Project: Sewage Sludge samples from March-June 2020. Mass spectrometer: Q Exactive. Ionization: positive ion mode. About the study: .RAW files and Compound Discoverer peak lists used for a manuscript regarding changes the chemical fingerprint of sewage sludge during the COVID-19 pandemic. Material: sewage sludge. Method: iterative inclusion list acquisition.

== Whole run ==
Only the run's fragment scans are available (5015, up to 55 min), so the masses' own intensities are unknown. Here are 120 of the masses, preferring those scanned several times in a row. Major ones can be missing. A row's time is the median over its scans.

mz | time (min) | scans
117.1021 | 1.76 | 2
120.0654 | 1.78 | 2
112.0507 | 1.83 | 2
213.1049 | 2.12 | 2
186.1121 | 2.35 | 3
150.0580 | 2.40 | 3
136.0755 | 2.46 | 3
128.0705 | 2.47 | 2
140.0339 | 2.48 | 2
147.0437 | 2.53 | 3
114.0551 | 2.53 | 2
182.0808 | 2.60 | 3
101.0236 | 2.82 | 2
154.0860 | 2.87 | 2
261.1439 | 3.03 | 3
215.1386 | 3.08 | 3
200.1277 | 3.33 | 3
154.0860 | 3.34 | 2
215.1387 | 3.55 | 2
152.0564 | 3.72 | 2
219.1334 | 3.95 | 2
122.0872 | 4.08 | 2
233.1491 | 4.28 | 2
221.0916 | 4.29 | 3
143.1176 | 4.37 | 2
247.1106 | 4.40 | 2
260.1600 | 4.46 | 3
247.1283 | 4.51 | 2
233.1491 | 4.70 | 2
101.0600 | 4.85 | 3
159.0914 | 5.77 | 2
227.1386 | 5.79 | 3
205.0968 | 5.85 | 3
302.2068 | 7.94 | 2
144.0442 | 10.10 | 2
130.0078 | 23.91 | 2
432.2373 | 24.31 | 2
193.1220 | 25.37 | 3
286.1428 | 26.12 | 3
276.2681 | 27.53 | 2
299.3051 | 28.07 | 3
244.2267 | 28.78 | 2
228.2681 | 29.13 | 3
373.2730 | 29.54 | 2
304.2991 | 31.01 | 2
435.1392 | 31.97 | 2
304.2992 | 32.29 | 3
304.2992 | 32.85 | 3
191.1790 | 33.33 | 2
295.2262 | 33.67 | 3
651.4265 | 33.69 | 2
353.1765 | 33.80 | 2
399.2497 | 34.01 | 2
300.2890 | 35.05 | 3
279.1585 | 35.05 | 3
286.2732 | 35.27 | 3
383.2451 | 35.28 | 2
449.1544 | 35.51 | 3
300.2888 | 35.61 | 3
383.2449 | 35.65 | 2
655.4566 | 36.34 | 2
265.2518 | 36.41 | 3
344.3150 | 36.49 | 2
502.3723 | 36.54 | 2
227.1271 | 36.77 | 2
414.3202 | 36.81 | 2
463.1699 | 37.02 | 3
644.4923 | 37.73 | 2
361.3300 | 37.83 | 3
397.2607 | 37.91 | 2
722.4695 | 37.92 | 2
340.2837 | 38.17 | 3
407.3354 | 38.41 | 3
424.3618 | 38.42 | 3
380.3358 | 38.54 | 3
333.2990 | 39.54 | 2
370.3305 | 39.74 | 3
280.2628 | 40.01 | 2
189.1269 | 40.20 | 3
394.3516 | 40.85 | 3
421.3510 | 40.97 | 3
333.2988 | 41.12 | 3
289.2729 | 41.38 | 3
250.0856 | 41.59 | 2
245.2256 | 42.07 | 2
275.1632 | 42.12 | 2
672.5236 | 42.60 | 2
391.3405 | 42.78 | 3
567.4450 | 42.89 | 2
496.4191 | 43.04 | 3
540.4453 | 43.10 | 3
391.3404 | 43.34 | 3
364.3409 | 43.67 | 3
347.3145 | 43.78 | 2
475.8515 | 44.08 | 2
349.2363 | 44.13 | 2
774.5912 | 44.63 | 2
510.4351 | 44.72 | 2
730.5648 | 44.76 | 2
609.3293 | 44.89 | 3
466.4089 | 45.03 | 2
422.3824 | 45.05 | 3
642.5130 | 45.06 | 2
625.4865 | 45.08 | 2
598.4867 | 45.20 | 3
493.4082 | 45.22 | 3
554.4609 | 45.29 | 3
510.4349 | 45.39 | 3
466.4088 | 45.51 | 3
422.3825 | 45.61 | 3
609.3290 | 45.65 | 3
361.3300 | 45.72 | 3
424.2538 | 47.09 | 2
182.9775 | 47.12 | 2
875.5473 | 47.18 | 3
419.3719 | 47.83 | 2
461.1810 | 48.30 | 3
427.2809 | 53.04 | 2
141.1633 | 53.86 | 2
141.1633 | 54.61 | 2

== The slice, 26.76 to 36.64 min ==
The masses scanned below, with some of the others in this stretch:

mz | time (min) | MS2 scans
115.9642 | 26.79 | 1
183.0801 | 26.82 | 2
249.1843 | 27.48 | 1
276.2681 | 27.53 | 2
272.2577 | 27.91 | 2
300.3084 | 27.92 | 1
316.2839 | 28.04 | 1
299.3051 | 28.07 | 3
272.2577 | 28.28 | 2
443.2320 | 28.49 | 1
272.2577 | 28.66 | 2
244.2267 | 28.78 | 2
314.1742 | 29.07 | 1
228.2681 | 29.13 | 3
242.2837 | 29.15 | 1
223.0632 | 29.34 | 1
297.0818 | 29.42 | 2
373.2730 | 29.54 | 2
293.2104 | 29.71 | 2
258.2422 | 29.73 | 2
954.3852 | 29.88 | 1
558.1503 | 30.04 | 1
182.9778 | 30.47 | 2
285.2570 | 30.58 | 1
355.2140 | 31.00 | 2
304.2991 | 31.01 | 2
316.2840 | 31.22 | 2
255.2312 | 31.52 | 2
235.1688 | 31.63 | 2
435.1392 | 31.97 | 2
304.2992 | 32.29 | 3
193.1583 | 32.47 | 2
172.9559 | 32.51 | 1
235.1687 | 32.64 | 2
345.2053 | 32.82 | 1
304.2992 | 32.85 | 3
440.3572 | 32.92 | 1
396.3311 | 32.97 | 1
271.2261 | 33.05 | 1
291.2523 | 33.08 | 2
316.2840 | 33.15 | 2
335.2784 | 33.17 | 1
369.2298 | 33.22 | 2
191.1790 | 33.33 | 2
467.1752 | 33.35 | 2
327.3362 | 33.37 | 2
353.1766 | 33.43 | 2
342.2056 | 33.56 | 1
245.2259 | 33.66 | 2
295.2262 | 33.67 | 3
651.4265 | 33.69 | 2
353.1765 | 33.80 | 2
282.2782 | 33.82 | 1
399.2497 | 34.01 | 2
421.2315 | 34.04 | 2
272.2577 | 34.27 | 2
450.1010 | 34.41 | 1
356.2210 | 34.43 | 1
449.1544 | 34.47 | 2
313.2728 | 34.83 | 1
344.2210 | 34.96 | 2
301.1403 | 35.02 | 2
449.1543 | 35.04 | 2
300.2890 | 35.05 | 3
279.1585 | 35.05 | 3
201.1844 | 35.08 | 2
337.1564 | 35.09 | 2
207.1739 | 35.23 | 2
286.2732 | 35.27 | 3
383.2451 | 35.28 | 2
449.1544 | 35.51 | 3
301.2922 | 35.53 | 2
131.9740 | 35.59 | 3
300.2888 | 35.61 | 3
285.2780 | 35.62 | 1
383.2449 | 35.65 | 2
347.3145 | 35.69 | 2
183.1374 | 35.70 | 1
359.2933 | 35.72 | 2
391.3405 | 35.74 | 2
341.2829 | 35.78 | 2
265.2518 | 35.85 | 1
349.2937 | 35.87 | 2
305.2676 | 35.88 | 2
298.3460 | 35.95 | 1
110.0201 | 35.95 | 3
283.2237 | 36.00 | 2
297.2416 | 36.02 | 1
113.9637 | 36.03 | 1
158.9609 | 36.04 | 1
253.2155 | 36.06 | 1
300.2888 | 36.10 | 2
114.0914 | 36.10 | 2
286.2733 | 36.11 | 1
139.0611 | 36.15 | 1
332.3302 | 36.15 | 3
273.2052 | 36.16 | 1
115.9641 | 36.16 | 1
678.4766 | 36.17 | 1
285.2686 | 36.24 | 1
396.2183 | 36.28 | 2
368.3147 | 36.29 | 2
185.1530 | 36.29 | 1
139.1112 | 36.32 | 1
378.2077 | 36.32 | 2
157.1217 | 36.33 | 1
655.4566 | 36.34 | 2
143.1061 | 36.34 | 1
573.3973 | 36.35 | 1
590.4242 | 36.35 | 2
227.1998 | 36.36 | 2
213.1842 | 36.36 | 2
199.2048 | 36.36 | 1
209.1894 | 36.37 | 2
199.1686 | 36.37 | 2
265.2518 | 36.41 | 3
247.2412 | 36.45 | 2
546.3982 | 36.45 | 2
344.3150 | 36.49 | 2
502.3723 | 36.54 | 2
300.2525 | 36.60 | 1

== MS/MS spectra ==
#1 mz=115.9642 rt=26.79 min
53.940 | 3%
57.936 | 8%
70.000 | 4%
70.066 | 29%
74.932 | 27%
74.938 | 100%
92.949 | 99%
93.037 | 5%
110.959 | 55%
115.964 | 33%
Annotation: Likely inorganic or metal-containing ion. Estimated probability 0.80.

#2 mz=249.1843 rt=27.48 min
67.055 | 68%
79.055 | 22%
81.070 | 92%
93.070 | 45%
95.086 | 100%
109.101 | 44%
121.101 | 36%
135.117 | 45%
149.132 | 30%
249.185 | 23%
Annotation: Composition C16H25O2+; not identified further. Estimated probability 1.00.
Annotated peaks: 249.185 precursor; 149.132 C11H17+; 135.117 C10H15+; 121.101 C9H13+; 109.101 C8H13+; 95.086 C7H11+; 93.070 C7H9+; 81.070 C6H9+; 79.055 C6H7+; 67.055 C5H7+

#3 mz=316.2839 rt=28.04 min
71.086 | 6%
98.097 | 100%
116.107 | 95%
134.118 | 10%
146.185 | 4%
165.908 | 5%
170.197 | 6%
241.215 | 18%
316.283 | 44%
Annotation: Ion C18H38NO3+, likely [M+H]+ of C18H37NO3; structure open. Estimated probability 0.99. Likely class: Fatty Acyls.
Possible structures for C18H37NO3 [M+H]+ (probability): N,N-bis(2-hydroxypropyl)dodecanamide, CCCCCCCCCCCC(=O)N(CC(C)O)CC(C)O: 24%; none of these: 76%
Annotated peaks: 316.283 precursor; 134.118 C6H16NO2+; 116.107 C6H14NO+; 98.097 C6H12N+; 71.086 C5H11+

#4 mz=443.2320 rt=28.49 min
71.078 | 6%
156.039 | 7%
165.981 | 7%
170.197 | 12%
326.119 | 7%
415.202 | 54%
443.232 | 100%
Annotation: Composition C28H31N2O3+; not identified further. Estimated probability 0.96.
Annotated peaks: 443.232 precursor; 415.202 C26H27N2O3+ (loss of C2H4); 326.119 C22H16NO2+

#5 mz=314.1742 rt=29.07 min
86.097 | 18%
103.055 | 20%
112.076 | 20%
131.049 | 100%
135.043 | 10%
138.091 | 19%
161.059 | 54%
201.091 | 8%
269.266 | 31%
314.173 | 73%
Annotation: Fragments with one fitting formula: 138.091 C8H12NO+, 131.049 C9H7O+, 112.076 C6H10NO+, 103.055 C8H7+, 86.097 C5H12N+.

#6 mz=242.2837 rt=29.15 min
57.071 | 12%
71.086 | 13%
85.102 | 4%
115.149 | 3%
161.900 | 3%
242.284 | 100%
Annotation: Composition C16H36N+; not identified further. Estimated probability 1.00. Likely class: Organonitrogen compounds.
Annotated peaks: 242.284 precursor; 85.102 C6H13+; 71.086 C5H11+; 57.071 C4H9+

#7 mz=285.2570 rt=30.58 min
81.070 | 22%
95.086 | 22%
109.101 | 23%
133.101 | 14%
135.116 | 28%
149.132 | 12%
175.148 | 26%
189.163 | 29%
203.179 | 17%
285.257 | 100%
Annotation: Ion formula probably C21H33+. Estimated probability 0.80.
Annotated peaks: 285.257 precursor; 203.179 C15H23+ (loss of C6H10); 189.163 C14H21+ (loss of C7H12); 175.148 C13H19+; 149.132 C11H17+; 135.116 C10H15+; 133.101 C10H13+; 109.101 C8H13+; 95.086 C7H11+; 81.070 C6H9+

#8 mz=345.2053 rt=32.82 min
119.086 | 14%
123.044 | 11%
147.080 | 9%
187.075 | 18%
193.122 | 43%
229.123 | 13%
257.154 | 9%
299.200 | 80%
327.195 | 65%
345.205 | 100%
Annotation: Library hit: 11-Nor-9-carboxy-.DELTA.9-THC; C21H28O4; [M+H]+; CCCCCc1cc(O)c2c(c1)OC(C)(C)C1CCC(C(=O)O)=CC21. Compound class: Benzopyrans.
Annotated peaks: 345.205 precursor; 327.195 C21H27O3+ (loss of H2O); 257.154 C17H21O2+ (loss of C4H8O2); 229.123 C15H17O2+; 193.122 C12H17O2+; 187.075 C12H11O2+; 147.080 C10H11O+; 123.044 C7H7O2+; 119.086 C9H11+

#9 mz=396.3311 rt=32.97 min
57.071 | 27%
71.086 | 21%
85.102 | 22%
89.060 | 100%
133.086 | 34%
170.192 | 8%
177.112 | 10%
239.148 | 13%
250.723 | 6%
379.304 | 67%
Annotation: Ion C20H46NO6+, likely [M+NH4]+ of C20H42O6; structure open. Estimated probability 0.97. Likely class: Organooxygen compounds.
Possible structures for C20H42O6 [M+NH4]+ (probability): 2-[2-[2-[2-(2-decoxyethoxy)ethoxy]ethoxy]ethoxy]ethanol, CCCCCCCCCCOCCOCCOCCOCCOCCO: 52%; CCCCC(C)CCCCOCCOCCOCCOCCOCCO: 6%; CCCCCCC(C)CCOCCOCCOCCOCCOCCO: 5%; CC(C)CCCCCCCOCCOCCOCCOCCOCCO: 4%; CCCCCC(C)CCCOCCOCCOCCOCCOCCO: 4%; none of these: 29%
Annotated peaks: 177.112 C8H17O4+; 133.086 C6H13O3+; 89.060 C4H9O2+; 85.102 C6H13+; 71.086 C5H11+; 57.071 C4H9+

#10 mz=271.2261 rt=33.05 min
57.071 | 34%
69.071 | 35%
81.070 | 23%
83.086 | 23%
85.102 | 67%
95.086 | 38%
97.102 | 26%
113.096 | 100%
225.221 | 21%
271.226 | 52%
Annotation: Ion C16H31O3+, likely [M+H]+ of C16H30O3; structure open. Estimated probability 0.90.
Annotated peaks: 271.226 precursor; 225.221 C15H29O+ (loss of CH2O2); 113.096 C7H13O+; 97.102 C7H13+; 95.086 C7H11+; 85.102 C6H13+; 83.086 C6H11+; 81.070 C6H9+; 69.071 C5H9+; 57.071 C4H9+

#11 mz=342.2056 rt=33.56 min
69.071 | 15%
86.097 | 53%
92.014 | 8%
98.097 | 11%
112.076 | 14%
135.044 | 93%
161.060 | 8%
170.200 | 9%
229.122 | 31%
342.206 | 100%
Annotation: Composition C21H28NO3+; not identified further. Estimated probability 1.00. Likely class: Benzodioxoles.
Annotated peaks: 342.206 precursor; 229.122 C15H17O2+; 161.060 C10H9O2+; 135.044 C8H7O2+; 112.076 C6H10NO+; 98.097 C6H12N+; 86.097 C5H12N+; 69.071 C5H9+

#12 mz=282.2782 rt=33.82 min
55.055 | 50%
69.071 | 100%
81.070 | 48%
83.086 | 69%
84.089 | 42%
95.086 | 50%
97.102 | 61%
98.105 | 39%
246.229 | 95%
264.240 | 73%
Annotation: Composition C18H36NO+; not identified further. Some main peaks are unassigned, so the spectrum may be mixed.

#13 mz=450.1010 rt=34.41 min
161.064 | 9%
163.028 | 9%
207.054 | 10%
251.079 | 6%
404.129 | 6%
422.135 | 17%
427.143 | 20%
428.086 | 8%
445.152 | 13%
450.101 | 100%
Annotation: No annotation.

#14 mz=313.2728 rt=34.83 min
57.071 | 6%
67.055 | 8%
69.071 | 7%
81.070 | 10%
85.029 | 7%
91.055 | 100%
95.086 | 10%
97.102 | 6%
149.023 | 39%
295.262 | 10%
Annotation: Composition C19H37O3+; not identified further. Estimated probability 1.00.
Annotated peaks: 97.102 C7H13+; 95.086 C7H11+; 91.055 C7H7+; 85.029 C4H5O2+; 81.070 C6H9+; 69.071 C5H9+; 67.055 C5H7+; 57.071 C4H9+

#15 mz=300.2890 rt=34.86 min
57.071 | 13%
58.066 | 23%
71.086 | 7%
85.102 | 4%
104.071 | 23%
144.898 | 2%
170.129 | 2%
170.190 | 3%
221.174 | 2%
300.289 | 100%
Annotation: Fragments with one fitting formula: 104.071 C4H10NO2+, 85.102 C6H13+.

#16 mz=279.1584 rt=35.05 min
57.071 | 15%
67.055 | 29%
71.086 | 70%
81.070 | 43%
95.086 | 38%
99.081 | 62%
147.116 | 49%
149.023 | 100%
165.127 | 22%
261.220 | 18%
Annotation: Ion C16H23O4+, likely [M+H]+ of C16H22O4; structure open. Estimated probability 0.92.
Possible structures for C16H22O4 [M+H]+ (probability): 1-pent-4-ynoyloxyhexyl pent-4-ynoate, C#CCCC(=O)OC(CCCCC)OC(=O)CCC#C: 8%; bis(but-2-ynyl) octanedioate, CC#CCOC(=O)CCCCCCC(=O)OCC#CC: 4%; none of these: 88%
Annotated peaks: 165.127 C11H17O+; 149.023 C8H5O3+; 147.116 C11H15+; 99.081 C6H11O+; 95.086 C7H11+; 81.070 C6H9+; 71.086 C5H11+; 67.055 C5H7+; 57.071 C4H9+

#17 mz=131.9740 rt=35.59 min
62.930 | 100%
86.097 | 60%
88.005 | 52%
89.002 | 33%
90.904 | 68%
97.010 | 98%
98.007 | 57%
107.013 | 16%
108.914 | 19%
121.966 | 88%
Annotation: No confident match or formula.

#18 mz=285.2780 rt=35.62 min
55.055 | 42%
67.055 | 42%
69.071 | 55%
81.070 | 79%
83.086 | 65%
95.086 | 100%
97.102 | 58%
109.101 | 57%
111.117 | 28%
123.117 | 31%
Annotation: Composition C18H37O2+; not identified further. Estimated probability 1.00. Likely class: Fatty Acyls.
Annotated peaks: 123.117 C9H15+; 111.117 C8H15+; 109.101 C8H13+; 97.102 C7H13+; 95.086 C7H11+; 83.086 C6H11+; 81.070 C6H9+; 69.071 C5H9+; 67.055 C5H7+; 55.055 C4H7+

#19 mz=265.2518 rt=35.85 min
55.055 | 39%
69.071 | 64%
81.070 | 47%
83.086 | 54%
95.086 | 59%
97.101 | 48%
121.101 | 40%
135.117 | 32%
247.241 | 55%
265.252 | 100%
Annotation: Composition C18H33O+; not identified further. Estimated probability 1.00. Likely class: Fatty Acyls.
Annotated peaks: 265.252 precursor; 135.117 C10H15+; 121.101 C9H13+; 97.101 C7H13+; 95.086 C7H11+; 83.086 C6H11+; 81.070 C6H9+; 69.071 C5H9+; 55.055 C4H7+

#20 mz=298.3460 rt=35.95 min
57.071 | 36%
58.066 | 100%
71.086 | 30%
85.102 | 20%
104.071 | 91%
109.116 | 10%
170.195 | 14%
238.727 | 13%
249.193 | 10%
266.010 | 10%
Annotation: Ion formula probably C20H44N+. Estimated probability 0.51.
Annotated peaks: 85.102 C6H13+; 71.086 C5H11+; 58.066 C3H8N+; 57.071 C4H9+

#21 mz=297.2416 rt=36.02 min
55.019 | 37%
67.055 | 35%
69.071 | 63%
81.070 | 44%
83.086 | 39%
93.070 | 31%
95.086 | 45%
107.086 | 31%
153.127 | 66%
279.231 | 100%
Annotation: Composition C18H33O3+; not identified further. Estimated probability 1.00. Likely class: Fatty Acyls.
Annotated peaks: 153.127 C10H17O+; 107.086 C8H11+; 95.086 C7H11+; 93.070 C7H9+; 83.086 C6H11+; 81.070 C6H9+; 69.071 C5H9+; 67.055 C5H7+; 55.019 C3H3O+

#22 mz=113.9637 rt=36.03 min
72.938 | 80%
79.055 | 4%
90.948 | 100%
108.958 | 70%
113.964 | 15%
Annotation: Likely iron adduct ion: FeC2H4NO+. Estimated probability 0.97.

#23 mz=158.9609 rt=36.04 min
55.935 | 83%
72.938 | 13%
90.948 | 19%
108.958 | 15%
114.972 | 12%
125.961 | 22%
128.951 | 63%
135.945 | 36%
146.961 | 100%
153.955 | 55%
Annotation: Likely inorganic or metal-containing ion. Estimated probability 0.80.

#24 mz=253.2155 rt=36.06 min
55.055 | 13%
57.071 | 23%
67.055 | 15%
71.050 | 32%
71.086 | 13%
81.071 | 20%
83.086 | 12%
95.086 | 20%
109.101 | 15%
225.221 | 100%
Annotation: Composition C16H29O2+; not identified further. Estimated probability 1.00. Likely class: Fatty Acyls.
Annotated peaks: 109.101 C8H13+; 95.086 C7H11+; 83.086 C6H11+; 81.071 C6H9+; 71.086 C5H11+; 71.050 C4H7O+; 67.055 C5H7+; 57.071 C4H9+; 55.055 C4H7+

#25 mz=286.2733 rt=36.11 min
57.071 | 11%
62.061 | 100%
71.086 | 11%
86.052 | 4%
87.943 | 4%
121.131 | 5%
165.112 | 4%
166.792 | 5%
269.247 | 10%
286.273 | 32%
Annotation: [M+H]+ of NAE 15:0, C17H35NO2 (rule-based lipid annotation). Branching and the place of the chain on the backbone are not determined.
Annotated peaks: 286.273 precursor; 269.247 C17H33O2+ (loss of NH3); 71.086 C5H11+; 62.061 C2H8NO+; 57.071 C4H9+

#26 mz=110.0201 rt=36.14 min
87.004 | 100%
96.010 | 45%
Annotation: Likely inorganic or metal-containing ion. Estimated probability 0.92.

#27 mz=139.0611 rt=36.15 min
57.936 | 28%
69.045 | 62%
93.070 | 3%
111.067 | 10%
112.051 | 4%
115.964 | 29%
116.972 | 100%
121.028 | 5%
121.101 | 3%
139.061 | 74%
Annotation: Losses from the precursor: CO to 111.067. Fragments with one fitting formula: 111.067 C4H7N4+.

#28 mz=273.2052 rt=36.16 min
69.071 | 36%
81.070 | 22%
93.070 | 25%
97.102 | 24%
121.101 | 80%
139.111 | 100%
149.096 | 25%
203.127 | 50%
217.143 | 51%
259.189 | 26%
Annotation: Ion C15H29O4+, likely [M+H]+ of C15H28O4; structure open. Estimated probability 0.98. Likely class: Fatty Acyls.
Possible structures for C15H28O4 [M+H]+ (probability): 10-O-butyl 1-O-methyl decanedioate, CCCCOC(=O)CCCCCCCCC(=O)OC: 48%; none of these: 52%
Annotated peaks: 149.096 C10H13O+; 139.111 C9H15O+; 121.101 C9H13+; 97.102 C7H13+; 93.070 C7H9+; 81.070 C6H9+; 69.071 C5H9+

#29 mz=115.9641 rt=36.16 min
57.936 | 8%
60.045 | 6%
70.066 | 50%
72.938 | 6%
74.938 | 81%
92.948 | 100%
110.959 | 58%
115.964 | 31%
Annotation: Likely inorganic or metal-containing ion. Estimated probability 0.80.

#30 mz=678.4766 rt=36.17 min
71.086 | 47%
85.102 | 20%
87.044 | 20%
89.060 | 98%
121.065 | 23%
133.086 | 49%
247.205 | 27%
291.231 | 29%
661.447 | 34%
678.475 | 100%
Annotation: Fragments with one fitting formula: 121.065 C8H9O+, 89.060 C4H9O2+, 87.044 C4H7O2+, 85.102 C6H13+.

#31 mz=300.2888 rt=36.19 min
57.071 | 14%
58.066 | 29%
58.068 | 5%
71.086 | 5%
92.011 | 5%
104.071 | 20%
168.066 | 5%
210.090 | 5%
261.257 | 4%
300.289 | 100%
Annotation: Ion formula probably C18H38NO2+. This ion alone may not settle the call. Estimated probability 0.86.
Annotated peaks: 300.289 precursor; 104.071 C4H10NO2+; 71.086 C5H11+; 58.066 C3H8N+; 57.071 C4H9+

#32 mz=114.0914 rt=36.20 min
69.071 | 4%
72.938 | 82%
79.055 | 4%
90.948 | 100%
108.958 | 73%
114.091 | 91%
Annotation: Ion formula probably C6H12NO+. Some main peaks are unassigned, so the spectrum may be mixed.

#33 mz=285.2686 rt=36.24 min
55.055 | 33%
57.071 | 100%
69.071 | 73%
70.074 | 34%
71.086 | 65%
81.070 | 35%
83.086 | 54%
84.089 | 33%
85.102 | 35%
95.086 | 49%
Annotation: Fragments with one fitting formula: 85.102 C6H13+, 83.086 C6H11+, 81.070 C6H9+.

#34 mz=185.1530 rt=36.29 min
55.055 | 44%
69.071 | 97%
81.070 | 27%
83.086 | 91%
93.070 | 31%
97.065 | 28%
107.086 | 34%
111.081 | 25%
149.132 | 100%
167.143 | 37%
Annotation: Likely delta-Undecalactone, CCCCCCC1CCCC(=O)O1 or a close isomer (C11H20O2, [M+H]+). Estimated probability 0.80.
Possible structures (probability): delta-Undecalactone, CCCCCCC1CCCC(=O)O1 as [M+H]+: 31%; 11-hydroxyundecanoic acid, O=C(O)CCCCCCCCCCO as [M+H-H2O]+: 6%; CCCCCCC1(C)CCC(=O)O1 as [M+H]+: 4%; none of these: 59%
Annotated peaks: 167.143 C11H19O+ (loss of H2O); 149.132 C11H17+ (loss of 2 H2O); 111.081 C7H11O+ (loss of C4H10O); 107.086 C8H11+; 97.065 C6H9O+ (loss of C5H12O); 93.070 C7H9+; 83.086 C6H11+; 81.070 C6H9+; 69.071 C5H9+; 55.055 C4H7+

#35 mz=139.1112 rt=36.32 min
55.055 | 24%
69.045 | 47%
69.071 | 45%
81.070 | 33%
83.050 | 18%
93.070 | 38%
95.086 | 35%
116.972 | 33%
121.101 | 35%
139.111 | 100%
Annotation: Composition C9H15O+; not identified further. Estimated probability 1.00.
Annotated peaks: 139.111 precursor; 121.101 C9H13+ (loss of H2O); 95.086 C7H11+ (loss of C2H4O); 93.070 C7H9+ (loss of C2H6O); 83.050 C5H7O+ (loss of C4H8); 81.070 C6H9+ (loss of C3H6O); 69.071 C5H9+ (loss of C4H6O); 55.055 C4H7+ (loss of C5H8O)

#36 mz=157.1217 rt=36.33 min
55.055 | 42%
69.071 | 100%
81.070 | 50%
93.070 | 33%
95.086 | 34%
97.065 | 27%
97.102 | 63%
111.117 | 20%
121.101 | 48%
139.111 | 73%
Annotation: [M+H]+ of C9H16O2; a weak lead is Delta-nonalactone, CCCCC1CCCC(=O)O1 or something close to it. Estimated probability 0.50. Likely class: Lactones.
Possible structures for C9H16O2 [M+H]+ (probability): Delta-nonalactone, CCCCC1CCCC(=O)O1: 16%; -Nonanolactone, CCCCCC1CCC(=O)O1: 14%; 3-Methyl-4-octanolide, CCCCC1OC(=O)CC1C: 5%; 4-Hydroxynonenal, CCCCCC(O)C=CC=O: 3%; none of these: 62%
Annotated peaks: 139.111 C9H15O+ (loss of H2O); 121.101 C9H13+ (loss of 2 H2O); 111.117 C8H15+ (loss of CH2O2); 97.102 C7H13+ (loss of C2H4O2); 97.065 C6H9O+ (loss of C3H8O); 95.086 C7H11+ (loss of C2H6O2); 93.070 C7H9+; 81.070 C6H9+ (loss of C3H8O2); 69.071 C5H9+ (loss of C4H8O2); 55.055 C4H7+

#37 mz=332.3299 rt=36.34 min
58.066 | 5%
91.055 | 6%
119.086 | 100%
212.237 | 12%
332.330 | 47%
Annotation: Likely dodecyl-[(4-ethylphenyl)methyl]-dimethylazanium, CCCCCCCCCCCC[N+](C)(C)Cc1ccc(CC)cc1 or a close isomer (C23H42N, [M]+). Estimated probability 0.72. Likely class: Benzene and substituted derivatives.
Annotated peaks: 332.330 precursor; 212.237 C14H30N+; 119.086 C9H11+; 91.055 C7H7+; 58.066 C3H8N+

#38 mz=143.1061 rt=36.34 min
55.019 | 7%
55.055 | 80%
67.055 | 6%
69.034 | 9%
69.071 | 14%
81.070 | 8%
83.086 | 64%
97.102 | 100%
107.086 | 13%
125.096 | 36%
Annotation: [M+H]+ of C8H14O2; a weak lead is gamma-Octanolactone, CCCCC1CCC(=O)O1 or something close to it. Estimated probability 0.67. Likely class: Lactones.
Possible structures for C8H14O2 [M+H]+ (probability): gamma-Octanolactone, CCCCC1CCC(=O)O1: 49%; CCCC1CCCC(=O)O1: 17%; none of these: 34%
Annotated peaks: 125.096 C8H13O+ (loss of H2O); 107.086 C8H11+ (loss of 2 H2O); 97.102 C7H13+ (loss of CH2O2); 83.086 C6H11+ (loss of C2H4O2); 81.070 C6H9+ (loss of C2H6O2); 69.071 C5H9+ (loss of C3H6O2); 69.034 C4H5O+ (loss of C4H10O); 67.055 C5H7+ (loss of C3H8O2); 55.055 C4H7+ (loss of C4H8O2); 55.019 C3H3O+ (loss of C5H12O)

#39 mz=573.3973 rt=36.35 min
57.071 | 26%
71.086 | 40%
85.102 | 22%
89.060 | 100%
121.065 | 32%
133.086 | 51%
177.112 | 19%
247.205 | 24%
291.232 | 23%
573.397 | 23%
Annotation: [M+H]+ of C31H56O9; a weak lead is CCCCCCCCCc1ccc(OCCOCCOCCOCCOCCOCCOCCOCCO)cc1 or something close to it. Estimated probability 0.53. Likely class: Phenol ethers.
Possible structures for C31H56O9 [M+H]+ (probability): CCCCCCCCCc1ccc(OCCOCCOCCOCCOCCOCCOCCOCCO)cc1: 36%; CCCCCCC(C)(C)c1ccc(OCCOCCOCCOCCOCCOCCOCCOCCO)cc1: 4%; CCCCC(CCCC)c1ccc(OCCOCCOCCOCCOCCOCCOCCOCCO)cc1: 3%; none of these: 57%
Annotated peaks: 573.397 precursor; 291.232 C19H31O2+; 121.065 C8H9O+; 85.102 C6H13+; 71.086 C5H11+; 57.071 C4H9+

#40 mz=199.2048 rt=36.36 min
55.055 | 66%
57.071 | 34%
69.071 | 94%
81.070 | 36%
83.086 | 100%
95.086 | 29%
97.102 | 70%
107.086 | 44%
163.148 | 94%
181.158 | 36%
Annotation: Ion C13H27O+, likely [M+H]+ of C13H26O; structure open. Estimated probability 0.83.
Annotated peaks: 97.102 C7H13+; 95.086 C7H11+; 83.086 C6H11+; 81.070 C6H9+; 69.071 C5H9+; 57.071 C4H9+; 55.055 C4H7+

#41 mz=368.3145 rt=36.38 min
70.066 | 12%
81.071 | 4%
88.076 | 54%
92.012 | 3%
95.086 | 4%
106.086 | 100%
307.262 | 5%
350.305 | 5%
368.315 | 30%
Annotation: A weak lead: FA 18:2 amide of diethanolamine, C22H41NO3, [M+H]+. Estimated probability 0.70.
Annotated peaks: 368.315 precursor; 350.305 C22H40NO2+ (loss of H2O); 106.086 C4H12NO2+; 95.086 C7H11+; 88.076 C4H10NO+; 70.066 C4H8N+

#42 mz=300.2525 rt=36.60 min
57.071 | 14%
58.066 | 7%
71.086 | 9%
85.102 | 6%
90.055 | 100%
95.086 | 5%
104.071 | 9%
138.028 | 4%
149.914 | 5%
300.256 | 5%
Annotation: Ion C17H34NO3+, likely [M+H]+ of C17H33NO3; structure open. Estimated probability 0.99. Likely class: Carboxylic acids and derivatives.
Annotated peaks: 300.256 precursor; 104.071 C4H10NO2+; 95.086 C7H11+; 90.055 C3H8NO2+; 85.102 C6H13+; 71.086 C5H11+; 58.066 C3H8N+; 57.071 C4H9+

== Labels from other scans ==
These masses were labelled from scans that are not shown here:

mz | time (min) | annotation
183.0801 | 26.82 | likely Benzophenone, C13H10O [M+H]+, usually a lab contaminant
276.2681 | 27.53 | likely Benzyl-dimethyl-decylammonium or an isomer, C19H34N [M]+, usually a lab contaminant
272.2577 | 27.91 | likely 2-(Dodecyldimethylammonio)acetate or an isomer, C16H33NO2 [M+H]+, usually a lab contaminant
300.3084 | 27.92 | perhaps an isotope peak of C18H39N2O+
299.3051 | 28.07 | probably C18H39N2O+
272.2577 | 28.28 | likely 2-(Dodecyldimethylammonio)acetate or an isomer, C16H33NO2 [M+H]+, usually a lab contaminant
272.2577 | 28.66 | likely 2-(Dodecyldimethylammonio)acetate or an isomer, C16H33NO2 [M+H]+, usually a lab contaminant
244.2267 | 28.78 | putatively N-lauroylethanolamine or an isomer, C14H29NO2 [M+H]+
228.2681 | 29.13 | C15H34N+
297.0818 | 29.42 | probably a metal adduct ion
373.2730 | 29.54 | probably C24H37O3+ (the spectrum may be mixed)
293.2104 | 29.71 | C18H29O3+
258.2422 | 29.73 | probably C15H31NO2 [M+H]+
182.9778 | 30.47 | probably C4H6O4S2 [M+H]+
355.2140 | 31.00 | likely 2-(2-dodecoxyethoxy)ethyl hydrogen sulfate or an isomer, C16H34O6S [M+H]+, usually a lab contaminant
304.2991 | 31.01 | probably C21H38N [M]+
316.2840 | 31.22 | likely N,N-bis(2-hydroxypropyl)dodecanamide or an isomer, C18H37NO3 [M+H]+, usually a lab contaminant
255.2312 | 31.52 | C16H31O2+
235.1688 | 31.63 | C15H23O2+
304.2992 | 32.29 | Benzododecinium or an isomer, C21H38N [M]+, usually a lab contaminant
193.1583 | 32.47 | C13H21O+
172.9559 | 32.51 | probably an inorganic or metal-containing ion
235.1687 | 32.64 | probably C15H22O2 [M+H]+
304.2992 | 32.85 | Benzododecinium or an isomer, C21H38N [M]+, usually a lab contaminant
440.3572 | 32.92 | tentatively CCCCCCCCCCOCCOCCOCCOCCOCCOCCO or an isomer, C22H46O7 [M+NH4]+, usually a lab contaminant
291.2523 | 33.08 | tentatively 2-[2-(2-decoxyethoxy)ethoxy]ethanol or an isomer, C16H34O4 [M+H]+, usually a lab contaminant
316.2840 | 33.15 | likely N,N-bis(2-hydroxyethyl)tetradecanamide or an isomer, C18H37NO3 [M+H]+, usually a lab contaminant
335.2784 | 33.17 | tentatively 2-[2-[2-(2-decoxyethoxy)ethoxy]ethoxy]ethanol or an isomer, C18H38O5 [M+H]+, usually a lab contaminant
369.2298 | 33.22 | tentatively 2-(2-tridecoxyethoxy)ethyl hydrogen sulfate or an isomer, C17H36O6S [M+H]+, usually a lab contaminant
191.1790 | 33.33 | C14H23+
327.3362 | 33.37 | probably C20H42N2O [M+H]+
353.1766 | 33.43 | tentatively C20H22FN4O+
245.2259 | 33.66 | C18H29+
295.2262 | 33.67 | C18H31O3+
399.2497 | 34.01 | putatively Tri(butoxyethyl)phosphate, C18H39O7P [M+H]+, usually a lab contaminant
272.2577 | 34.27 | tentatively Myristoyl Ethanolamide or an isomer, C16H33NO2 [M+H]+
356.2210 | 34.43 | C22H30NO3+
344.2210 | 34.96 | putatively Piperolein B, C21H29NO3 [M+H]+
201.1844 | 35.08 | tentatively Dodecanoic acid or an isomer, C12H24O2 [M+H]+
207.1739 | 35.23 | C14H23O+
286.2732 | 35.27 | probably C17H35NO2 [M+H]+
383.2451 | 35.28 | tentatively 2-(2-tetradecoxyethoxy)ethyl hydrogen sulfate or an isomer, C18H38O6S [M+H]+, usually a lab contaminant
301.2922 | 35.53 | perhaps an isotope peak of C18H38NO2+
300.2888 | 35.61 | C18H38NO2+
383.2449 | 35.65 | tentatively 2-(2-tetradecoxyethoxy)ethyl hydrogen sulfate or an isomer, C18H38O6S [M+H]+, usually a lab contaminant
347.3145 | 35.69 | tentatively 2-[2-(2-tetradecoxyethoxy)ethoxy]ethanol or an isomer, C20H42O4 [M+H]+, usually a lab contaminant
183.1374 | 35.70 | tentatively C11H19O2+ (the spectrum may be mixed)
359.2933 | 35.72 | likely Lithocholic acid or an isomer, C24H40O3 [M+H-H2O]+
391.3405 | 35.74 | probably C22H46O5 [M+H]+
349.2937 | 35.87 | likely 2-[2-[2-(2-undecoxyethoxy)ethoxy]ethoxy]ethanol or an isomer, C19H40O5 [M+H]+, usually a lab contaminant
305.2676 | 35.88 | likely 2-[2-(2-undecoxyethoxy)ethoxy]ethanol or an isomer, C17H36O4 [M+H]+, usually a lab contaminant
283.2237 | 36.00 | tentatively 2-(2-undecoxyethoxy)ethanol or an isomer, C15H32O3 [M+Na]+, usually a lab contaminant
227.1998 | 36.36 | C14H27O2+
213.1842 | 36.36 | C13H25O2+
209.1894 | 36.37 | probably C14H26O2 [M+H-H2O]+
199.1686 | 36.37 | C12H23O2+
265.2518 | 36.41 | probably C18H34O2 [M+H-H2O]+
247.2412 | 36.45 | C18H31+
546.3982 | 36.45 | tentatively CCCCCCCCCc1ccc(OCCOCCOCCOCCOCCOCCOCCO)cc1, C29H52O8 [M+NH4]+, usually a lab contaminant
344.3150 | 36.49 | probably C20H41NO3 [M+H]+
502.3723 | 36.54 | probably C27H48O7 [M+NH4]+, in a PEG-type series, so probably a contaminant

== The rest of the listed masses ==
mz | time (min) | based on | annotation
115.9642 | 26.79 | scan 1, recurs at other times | probably an inorganic or metal-containing ion (perhaps background, or a peak's tail)
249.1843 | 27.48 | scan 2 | C16H25O2+
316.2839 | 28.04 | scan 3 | probably C18H37NO3 [M+H]+
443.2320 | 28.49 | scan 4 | C28H31N2O3+
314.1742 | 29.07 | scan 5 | unlabelled
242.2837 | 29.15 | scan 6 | C16H36N+
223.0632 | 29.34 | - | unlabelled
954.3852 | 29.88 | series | likely a PEG-type polymer or detergent, one of a series with steps of C2H4O
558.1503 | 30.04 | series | likely a PEG-type polymer or detergent, one of a series with steps of C2H4O
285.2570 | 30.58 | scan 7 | tentatively C21H33+
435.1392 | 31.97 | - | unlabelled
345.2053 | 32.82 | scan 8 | putatively 11-Nor-9-carboxy-.DELTA.9-THC, C21H28O4 [M+H]+
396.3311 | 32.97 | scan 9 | probably C20H42O6 [M+NH4]+, in a PEG-type series, so probably a contaminant
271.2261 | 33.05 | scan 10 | probably C16H30O3 [M+H]+
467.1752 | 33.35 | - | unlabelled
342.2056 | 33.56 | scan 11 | C21H28NO3+
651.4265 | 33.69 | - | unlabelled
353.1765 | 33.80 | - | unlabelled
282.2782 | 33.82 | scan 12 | probably C18H36NO+ (the spectrum may be mixed)
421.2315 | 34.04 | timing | probably [M+Na]+ of the molecule that gives 399.2497 (putatively Tri(butoxyethyl)phosphate), usually a lab contaminant
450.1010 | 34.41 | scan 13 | unlabelled
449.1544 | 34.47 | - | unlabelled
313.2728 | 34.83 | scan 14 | C19H37O3+
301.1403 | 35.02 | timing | probably [M+Na]+ of the molecule that gives 279.1585 (C16H22O4)
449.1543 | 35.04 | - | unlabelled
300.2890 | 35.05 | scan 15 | unlabelled
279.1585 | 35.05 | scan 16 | probably C16H22O4 [M+H]+
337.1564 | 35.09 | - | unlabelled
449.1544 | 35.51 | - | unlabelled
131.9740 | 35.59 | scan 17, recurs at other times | unlabelled (perhaps background, or a peak's tail)
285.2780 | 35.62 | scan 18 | C18H37O2+
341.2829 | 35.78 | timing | probably [M+H-2H2O]+ of the molecule that gives 359.2933 (likely Lithocholic acid or an isomer)
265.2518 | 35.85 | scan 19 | C18H33O+
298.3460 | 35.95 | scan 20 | tentatively C20H44N+
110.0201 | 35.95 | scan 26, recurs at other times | probably an inorganic or metal-containing ion (perhaps background, or a peak's tail)
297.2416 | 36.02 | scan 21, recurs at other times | C18H33O3+ (perhaps background, or a peak's tail)
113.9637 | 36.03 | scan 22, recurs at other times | probably an iron adduct ion (perhaps background, or a peak's tail)
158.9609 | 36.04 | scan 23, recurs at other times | probably an inorganic or metal-containing ion (perhaps background, or a peak's tail)
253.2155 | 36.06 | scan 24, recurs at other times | C16H29O2+ (perhaps background, or a peak's tail)
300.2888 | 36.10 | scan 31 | tentatively C18H38NO2+
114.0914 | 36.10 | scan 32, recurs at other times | tentatively C6H12NO+ (the spectrum may be mixed) (perhaps background, or a peak's tail)
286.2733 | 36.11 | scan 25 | NAE 15:0, C17H35NO2 [M+H]+
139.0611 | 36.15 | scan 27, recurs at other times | unlabelled (perhaps background, or a peak's tail)
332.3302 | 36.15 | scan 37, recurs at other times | likely dodecyl-[(4-ethylphenyl)methyl]-dimethylazanium or an isomer, C23H42N [M]+, usually a lab contaminant (perhaps background, or a peak's tail)
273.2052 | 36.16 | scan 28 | probably C15H28O4 [M+H]+
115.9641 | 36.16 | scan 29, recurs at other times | probably an inorganic or metal-containing ion (perhaps background, or a peak's tail)
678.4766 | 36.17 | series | likely a PEG-type polymer or detergent, one of a series with steps of C2H4O
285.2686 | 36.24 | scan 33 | unlabelled
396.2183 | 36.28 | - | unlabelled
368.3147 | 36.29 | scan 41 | tentatively FA 18:2 amide of diethanolamine, C22H41NO3 [M+H]+, usually a lab contaminant
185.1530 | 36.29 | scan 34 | likely delta-Undecalactone or an isomer, C11H20O2 [M+H]+
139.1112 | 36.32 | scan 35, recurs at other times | C9H15O+ (perhaps background, or a peak's tail)
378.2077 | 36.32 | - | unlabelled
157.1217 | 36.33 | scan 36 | tentatively Delta-nonalactone or an isomer, C9H16O2 [M+H]+
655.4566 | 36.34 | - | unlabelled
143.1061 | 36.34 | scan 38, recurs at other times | tentatively gamma-Octanolactone or an isomer, C8H14O2 [M+H]+ (perhaps background, or a peak's tail)
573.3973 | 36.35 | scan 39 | tentatively CCCCCCCCCc1ccc(OCCOCCOCCOCCOCCOCCOCCOCCO)cc1 or an isomer, C31H56O9 [M+H]+, usually a lab contaminant
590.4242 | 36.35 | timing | probably [M+NH4]+ of the molecule that gives 573.3973 (tentatively CCCCCCCCCc1ccc(OCCOCCOCCOCCOCCOCCOCCOCCO)cc1 or an isomer), usually a lab contaminant
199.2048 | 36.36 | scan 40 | probably C13H26O [M+H]+
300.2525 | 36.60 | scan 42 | probably C17H33NO3 [M+H]+

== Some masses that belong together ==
- At 34.01 min, 2 masses probably come from one molecule, putatively Tri(butoxyethyl)phosphate (C18H39O7P), usually a lab contaminant: 399.2497 [M+H]+ and 421.2315 [M+Na]+.
- At 35.05 min, 2 masses probably come from one molecule, C16H22O4: 279.1585 [M+H]+ and 301.1403 [M+Na]+.
- At 35.72 min, 2 masses probably come from one molecule, likely Lithocholic acid or an isomer (C24H40O3): 359.2933 [M+H-H2O]+ and 341.2829 [M+H-2H2O]+.
- At 36.35 min, 2 masses probably come from one molecule, tentatively CCCCCCCCCc1ccc(OCCOCCOCCOCCOCCOCCOCCOCCO)cc1 or an isomer (C31H56O9), usually a lab contaminant: 573.3973 [M+H]+ and 590.4242 [M+NH4]+.